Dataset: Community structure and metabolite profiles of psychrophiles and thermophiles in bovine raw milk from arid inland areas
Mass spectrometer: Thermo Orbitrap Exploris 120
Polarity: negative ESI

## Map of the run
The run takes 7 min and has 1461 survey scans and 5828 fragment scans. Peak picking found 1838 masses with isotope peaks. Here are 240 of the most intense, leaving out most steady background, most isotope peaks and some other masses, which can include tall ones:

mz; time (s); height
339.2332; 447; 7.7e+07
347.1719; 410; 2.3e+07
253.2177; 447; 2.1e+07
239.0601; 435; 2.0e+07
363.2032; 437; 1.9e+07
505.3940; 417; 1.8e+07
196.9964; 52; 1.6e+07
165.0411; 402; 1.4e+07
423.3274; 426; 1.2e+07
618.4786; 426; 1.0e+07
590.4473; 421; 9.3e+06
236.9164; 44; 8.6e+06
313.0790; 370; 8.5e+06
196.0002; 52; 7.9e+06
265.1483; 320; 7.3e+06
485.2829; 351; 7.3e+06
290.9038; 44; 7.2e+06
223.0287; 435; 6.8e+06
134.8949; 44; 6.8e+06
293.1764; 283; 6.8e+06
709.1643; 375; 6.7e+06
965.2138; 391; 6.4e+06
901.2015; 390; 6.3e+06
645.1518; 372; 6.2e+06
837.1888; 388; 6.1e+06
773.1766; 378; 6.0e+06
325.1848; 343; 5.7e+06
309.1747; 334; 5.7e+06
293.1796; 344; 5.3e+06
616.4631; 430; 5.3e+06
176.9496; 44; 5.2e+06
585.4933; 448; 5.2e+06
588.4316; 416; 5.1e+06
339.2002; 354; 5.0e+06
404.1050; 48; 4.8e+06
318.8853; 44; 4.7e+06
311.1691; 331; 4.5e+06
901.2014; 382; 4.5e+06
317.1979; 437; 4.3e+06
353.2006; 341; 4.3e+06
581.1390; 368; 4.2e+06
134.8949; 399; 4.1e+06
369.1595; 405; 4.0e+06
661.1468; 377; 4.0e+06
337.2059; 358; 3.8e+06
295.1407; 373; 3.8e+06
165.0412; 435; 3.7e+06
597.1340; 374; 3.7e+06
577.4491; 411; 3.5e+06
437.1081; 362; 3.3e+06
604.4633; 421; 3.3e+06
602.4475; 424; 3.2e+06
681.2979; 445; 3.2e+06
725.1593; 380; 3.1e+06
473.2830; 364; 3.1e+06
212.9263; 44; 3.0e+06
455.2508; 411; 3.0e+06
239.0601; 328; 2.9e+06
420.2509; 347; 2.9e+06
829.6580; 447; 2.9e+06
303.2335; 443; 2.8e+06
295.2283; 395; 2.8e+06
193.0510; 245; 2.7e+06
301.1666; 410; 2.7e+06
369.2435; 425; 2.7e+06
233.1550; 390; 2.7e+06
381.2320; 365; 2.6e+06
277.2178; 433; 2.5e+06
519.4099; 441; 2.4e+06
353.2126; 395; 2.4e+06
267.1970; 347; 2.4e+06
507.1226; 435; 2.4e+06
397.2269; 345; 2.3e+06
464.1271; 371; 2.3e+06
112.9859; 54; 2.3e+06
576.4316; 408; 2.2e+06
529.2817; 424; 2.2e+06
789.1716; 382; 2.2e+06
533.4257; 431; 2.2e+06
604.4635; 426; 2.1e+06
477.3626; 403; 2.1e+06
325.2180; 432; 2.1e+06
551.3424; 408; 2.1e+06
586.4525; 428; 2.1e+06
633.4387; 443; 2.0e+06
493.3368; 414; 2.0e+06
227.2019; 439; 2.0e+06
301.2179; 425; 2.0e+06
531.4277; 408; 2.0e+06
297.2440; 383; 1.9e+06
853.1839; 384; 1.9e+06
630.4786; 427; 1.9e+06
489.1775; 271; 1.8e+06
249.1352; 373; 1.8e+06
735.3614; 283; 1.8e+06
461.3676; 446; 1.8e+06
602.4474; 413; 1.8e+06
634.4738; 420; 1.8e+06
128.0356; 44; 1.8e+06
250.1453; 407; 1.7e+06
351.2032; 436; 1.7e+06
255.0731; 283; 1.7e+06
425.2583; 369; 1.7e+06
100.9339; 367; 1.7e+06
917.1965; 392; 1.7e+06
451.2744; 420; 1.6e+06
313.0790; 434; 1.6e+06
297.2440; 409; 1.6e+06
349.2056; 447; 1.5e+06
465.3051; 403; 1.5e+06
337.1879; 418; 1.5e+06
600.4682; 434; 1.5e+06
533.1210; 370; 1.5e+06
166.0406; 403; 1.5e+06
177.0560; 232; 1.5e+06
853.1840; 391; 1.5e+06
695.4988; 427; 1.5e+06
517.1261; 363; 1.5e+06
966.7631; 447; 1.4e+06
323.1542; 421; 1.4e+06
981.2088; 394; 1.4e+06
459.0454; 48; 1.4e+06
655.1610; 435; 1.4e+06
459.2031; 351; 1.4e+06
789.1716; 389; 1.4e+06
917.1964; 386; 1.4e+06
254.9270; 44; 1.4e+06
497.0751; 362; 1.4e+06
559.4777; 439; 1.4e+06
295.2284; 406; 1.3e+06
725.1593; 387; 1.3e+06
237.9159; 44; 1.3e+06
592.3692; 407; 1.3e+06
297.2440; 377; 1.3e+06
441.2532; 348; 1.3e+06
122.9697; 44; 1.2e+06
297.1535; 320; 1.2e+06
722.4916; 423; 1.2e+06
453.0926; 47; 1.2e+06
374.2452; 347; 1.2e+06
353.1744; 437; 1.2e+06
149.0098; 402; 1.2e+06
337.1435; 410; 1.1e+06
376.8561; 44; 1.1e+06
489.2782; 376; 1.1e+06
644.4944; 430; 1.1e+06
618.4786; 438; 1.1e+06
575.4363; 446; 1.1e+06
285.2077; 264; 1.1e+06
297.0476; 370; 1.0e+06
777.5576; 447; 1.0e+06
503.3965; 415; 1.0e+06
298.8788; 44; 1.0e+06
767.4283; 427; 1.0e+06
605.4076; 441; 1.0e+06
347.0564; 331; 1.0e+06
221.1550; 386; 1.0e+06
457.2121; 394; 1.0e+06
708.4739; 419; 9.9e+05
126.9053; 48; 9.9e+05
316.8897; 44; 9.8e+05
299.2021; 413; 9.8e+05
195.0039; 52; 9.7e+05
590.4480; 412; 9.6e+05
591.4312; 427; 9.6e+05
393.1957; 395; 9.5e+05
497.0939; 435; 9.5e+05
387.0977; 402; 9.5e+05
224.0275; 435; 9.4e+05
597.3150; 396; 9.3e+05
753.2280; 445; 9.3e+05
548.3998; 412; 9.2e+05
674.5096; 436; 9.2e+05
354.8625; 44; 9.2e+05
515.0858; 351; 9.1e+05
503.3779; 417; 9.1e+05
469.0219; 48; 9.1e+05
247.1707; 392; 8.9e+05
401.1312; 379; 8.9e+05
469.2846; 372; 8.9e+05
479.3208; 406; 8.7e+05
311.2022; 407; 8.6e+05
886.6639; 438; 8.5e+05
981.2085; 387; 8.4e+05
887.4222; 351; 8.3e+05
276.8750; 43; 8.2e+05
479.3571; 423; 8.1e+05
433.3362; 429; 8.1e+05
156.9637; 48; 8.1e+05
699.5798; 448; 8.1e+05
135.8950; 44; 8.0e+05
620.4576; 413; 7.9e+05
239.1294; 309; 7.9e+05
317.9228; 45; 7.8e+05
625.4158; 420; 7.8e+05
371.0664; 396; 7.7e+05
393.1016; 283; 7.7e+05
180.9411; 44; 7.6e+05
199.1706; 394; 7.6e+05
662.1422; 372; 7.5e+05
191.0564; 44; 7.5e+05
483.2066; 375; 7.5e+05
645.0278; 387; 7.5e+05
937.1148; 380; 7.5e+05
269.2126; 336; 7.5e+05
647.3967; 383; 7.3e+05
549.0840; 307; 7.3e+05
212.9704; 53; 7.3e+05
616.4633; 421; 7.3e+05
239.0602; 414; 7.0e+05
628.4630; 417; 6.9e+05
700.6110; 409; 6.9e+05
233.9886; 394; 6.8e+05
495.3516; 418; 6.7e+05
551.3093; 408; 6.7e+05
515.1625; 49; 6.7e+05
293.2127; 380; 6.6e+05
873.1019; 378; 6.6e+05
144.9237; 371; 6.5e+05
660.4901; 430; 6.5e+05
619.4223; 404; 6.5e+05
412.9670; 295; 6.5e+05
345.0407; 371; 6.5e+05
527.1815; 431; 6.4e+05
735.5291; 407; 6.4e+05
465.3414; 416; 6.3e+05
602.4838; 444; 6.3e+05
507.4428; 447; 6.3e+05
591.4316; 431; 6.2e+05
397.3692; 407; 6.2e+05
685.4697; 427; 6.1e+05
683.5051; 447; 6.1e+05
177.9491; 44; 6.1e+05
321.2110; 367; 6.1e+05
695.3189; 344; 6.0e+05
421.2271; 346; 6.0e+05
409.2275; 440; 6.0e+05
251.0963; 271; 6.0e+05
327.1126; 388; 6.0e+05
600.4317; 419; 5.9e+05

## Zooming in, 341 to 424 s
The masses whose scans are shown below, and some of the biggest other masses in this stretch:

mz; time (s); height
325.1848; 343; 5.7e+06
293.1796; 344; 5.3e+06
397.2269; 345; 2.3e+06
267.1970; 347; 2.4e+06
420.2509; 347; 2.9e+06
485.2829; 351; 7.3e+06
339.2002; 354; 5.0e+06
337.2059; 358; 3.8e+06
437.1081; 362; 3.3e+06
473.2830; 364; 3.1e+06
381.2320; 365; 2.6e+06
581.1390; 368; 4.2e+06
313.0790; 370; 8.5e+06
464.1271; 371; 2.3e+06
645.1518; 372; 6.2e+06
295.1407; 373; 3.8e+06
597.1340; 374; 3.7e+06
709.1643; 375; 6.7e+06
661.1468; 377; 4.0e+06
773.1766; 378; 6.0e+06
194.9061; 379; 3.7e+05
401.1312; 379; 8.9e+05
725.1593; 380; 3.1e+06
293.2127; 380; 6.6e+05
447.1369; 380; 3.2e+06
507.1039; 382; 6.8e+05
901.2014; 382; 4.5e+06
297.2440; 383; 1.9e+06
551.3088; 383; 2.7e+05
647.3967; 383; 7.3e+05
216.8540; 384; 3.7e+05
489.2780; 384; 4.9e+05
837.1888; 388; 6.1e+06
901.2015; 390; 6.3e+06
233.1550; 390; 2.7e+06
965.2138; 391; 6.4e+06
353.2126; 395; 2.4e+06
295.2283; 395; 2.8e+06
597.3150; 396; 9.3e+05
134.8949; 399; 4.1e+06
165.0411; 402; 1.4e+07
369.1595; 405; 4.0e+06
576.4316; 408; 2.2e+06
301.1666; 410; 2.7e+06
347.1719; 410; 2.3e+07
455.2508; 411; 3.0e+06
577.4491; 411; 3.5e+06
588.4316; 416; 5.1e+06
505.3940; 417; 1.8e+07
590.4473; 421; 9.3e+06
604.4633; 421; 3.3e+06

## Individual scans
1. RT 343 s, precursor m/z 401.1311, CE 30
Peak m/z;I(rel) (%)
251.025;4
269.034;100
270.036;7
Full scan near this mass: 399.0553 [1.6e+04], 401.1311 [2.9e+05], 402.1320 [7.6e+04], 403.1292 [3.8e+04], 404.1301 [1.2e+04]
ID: Tentative formulas, best first: C19H21N4O4S-, score 0.08.

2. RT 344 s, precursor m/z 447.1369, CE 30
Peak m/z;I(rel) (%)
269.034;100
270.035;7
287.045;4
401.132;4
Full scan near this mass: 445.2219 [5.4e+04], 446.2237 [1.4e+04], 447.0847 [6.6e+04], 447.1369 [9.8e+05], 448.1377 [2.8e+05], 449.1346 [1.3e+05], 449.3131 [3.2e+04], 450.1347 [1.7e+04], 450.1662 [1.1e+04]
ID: Tentative formulas, best first: C16H23N4O11-, score 0.13.

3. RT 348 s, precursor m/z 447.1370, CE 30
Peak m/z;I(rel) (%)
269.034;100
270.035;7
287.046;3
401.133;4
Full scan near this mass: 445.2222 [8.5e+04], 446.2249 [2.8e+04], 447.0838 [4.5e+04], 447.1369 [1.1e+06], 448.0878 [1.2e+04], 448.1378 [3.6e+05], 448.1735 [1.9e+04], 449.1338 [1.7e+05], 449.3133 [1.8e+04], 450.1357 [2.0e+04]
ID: Tentative formulas, best first: C25H20FN2O5-, score 0.52.

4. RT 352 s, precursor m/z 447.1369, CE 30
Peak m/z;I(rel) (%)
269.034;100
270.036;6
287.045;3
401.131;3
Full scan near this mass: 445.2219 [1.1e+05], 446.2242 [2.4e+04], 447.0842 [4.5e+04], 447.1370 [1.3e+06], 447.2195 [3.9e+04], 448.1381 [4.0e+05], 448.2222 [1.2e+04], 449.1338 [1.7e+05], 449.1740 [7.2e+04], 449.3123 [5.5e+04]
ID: Tentative formulas, best first: C16H23N4O11-, score 0.18.

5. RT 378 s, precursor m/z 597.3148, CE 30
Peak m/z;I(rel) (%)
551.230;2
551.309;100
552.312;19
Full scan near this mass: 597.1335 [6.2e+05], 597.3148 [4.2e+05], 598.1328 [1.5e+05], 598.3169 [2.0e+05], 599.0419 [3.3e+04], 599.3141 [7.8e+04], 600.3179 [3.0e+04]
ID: Mass differences fit CH2O2 to 551.309. Ion formula probably C27H49O14-. The spectrum may be mixed.

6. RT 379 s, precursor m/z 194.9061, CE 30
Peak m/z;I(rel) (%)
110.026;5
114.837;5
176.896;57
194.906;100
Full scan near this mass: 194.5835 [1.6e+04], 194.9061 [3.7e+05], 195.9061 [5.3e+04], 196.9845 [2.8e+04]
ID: Reads as inorganic or metal-containing ion. This scan alone may not settle the call.

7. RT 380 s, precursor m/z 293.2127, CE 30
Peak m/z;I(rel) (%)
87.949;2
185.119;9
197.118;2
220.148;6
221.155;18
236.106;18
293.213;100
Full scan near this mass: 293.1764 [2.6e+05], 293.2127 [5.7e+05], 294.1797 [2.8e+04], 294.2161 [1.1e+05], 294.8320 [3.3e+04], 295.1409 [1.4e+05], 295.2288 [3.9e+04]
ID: Ion C18H29O3-, likely [M-H]- of C18H30O3; structure open.

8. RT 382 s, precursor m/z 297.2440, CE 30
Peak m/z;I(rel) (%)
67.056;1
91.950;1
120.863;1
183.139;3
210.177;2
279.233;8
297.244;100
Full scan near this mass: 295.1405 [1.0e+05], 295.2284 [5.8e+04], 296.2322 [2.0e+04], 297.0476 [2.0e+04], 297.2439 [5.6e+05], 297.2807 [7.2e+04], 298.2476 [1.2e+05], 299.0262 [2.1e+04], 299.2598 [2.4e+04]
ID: Mass differences fit H2O to 279.233. A weak lead: FA 18:1;O, C18H34O3, [M-H]-.

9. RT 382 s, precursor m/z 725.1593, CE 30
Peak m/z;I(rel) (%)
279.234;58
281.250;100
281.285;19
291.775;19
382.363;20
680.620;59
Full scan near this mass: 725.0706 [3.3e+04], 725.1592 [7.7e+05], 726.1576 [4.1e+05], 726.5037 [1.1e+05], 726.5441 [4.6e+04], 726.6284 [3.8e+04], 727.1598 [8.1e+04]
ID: Ion formula probably C31H33O20-. This scan alone may not settle the call.

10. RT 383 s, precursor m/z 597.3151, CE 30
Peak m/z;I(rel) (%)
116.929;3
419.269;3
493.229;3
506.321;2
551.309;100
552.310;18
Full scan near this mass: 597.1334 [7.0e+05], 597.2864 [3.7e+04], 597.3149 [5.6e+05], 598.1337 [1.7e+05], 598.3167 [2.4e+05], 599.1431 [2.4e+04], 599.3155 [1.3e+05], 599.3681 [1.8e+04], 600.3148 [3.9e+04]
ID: Mass differences fit CH2O2 to 551.309. Ion formula probably C27H49O14-. This scan alone may not settle the call. The spectrum may be mixed.

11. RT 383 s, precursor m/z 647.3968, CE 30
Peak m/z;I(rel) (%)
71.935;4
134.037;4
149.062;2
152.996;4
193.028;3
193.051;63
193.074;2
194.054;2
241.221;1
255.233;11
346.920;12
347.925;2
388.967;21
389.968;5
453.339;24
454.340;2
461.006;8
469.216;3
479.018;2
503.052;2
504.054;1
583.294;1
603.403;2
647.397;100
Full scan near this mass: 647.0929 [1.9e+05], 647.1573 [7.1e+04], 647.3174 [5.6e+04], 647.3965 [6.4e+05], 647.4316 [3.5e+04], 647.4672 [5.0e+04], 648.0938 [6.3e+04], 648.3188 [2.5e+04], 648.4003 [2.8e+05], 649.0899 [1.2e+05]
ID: The ion is C40H55O7-. Likely class: Prenol lipids.

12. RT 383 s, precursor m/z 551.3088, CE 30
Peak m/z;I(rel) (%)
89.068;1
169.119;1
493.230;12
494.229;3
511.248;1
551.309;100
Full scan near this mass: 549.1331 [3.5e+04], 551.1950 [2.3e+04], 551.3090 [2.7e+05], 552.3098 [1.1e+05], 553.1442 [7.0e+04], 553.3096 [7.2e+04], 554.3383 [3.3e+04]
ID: Ion formula probably C26H47O12-. Another ion of the same compound would help confirm this.

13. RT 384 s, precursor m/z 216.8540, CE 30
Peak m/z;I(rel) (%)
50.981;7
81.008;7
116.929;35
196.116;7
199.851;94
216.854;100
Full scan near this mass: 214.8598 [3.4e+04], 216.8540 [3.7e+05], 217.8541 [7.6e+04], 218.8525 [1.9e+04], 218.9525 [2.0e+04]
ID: Reads as inorganic or metal-containing ion.

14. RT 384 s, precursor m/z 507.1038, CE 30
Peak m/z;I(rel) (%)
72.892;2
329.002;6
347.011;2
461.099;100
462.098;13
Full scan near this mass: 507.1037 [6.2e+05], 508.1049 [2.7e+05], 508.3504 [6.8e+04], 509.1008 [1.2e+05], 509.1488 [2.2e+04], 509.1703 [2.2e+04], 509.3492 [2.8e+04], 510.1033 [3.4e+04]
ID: Mass differences fit CH2O2 to 461.099. Tentative formulas, best first: C26H18ClF2N4O3-, score 0.14.

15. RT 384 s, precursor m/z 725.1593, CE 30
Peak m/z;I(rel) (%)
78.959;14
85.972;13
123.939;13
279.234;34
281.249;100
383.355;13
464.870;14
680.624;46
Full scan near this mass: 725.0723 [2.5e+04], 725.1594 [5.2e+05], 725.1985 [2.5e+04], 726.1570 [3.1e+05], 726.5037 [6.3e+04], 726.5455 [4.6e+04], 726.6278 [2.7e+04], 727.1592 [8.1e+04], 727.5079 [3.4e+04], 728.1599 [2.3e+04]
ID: Ion formula probably C31H33O20-. This scan alone may not settle the call.

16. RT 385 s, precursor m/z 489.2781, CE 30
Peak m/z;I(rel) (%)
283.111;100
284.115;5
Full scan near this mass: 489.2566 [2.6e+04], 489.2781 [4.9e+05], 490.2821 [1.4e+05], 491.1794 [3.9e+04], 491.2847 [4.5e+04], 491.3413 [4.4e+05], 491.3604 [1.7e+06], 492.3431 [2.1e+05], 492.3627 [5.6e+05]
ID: Ion C28H42O5P-, likely [M-H]- of C28H43O5P; structure open. This scan alone may not settle the call.

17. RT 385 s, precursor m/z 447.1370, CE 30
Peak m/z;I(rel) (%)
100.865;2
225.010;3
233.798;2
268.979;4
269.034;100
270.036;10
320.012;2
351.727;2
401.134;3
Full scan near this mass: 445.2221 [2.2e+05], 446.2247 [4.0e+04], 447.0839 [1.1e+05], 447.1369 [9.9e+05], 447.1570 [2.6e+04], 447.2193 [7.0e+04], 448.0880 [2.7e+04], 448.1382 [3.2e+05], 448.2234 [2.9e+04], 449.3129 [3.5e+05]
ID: Tentative formulas, best first: C16H23N4O11-, score 0.10; C20H23N4O6S-, score 0.09.

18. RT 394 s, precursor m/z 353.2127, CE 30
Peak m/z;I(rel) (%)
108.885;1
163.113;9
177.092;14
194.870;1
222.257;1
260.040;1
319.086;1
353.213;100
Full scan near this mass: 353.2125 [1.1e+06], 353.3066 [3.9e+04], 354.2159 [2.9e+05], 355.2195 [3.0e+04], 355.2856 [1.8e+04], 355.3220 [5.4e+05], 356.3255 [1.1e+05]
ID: Ion C23H29O3-, likely [M-H]- of C23H30O3; structure open. Likely class: Benzene and substituted derivatives.
Structure candidates for C23H30O3 [M-H]-, most likely first:
  0.10 Cc1cc(Cc2cc(C)cc(C(C)(C)C=O)c2O)c(O)c(C(C)(C)C)c1 (in silico)
  0.09 Cc1cc(C(C)(C)C)cc(Cc2cc(C(C)(C)C)cc(C=O)c2O)c1O
  0.04 Cc1cc(Cc2cc(C=O)cc(C(C)(C)C)c2O)c(O)c(C(C)(C)C)c1 (in silico)
  0.03 bis(3-tert-butyl-2-hydroxy-5-methylphenyl)methanone, Cc1cc(C(=O)c2cc(C)cc(C(C)(C)C)c2O)c(O)c(C(C)(C)C)c1
  0.74 something else

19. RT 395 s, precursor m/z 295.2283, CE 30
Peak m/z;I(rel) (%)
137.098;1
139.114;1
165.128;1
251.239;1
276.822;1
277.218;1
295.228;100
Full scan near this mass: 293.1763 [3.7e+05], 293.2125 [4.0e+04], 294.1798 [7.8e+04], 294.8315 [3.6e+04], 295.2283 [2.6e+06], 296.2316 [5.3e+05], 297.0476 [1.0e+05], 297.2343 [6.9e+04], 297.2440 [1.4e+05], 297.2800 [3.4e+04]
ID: The ion is C18H31O3-. Likely class: Fatty Acyls.

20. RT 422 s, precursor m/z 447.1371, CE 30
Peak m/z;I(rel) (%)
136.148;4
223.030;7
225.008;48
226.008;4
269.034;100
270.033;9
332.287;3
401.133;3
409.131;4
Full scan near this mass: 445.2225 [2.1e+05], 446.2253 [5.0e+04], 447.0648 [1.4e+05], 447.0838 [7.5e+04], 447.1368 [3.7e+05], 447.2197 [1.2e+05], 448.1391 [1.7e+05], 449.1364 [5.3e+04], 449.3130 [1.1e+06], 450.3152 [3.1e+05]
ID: Tentative formulas, best first: C25H20FN2O5-, score 0.50.

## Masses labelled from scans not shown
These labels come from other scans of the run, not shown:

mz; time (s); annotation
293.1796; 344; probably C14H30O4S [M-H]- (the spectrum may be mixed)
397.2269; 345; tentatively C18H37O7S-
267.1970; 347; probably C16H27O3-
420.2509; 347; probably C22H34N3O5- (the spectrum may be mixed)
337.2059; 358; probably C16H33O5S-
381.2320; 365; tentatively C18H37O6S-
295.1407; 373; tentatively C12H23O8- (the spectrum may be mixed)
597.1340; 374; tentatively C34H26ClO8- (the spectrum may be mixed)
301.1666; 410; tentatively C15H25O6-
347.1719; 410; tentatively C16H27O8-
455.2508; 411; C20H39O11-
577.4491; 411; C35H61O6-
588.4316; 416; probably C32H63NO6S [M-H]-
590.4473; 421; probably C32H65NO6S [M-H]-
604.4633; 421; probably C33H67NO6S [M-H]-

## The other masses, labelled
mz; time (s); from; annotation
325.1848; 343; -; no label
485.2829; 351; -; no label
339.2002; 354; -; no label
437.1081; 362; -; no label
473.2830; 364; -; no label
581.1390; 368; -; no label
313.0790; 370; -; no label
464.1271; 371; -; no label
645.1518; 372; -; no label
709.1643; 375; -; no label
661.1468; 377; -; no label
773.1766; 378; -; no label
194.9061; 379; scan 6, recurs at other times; probably an inorganic or metal-containing ion (perhaps background, or a peak's tail)
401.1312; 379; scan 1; no label
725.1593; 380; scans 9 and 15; tentatively C31H33O20-
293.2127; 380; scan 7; probably C18H30O3 [M-H]-
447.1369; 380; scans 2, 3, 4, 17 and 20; no label
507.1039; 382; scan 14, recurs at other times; no label (perhaps background, or a peak's tail)
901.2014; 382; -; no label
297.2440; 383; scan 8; tentatively FA 18:1;O, C18H34O3 [M-H]-
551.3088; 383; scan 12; tentatively C26H47O12-
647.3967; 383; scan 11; C40H55O7-
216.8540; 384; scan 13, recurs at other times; probably an inorganic or metal-containing ion (perhaps background, or a peak's tail)
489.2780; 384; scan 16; probably C28H43O5P [M-H]-
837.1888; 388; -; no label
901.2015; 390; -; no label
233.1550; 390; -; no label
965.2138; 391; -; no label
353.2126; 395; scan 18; probably C23H30O3 [M-H]-
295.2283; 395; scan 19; C18H31O3-
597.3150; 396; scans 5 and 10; tentatively C27H49O14- (the spectrum may be mixed)
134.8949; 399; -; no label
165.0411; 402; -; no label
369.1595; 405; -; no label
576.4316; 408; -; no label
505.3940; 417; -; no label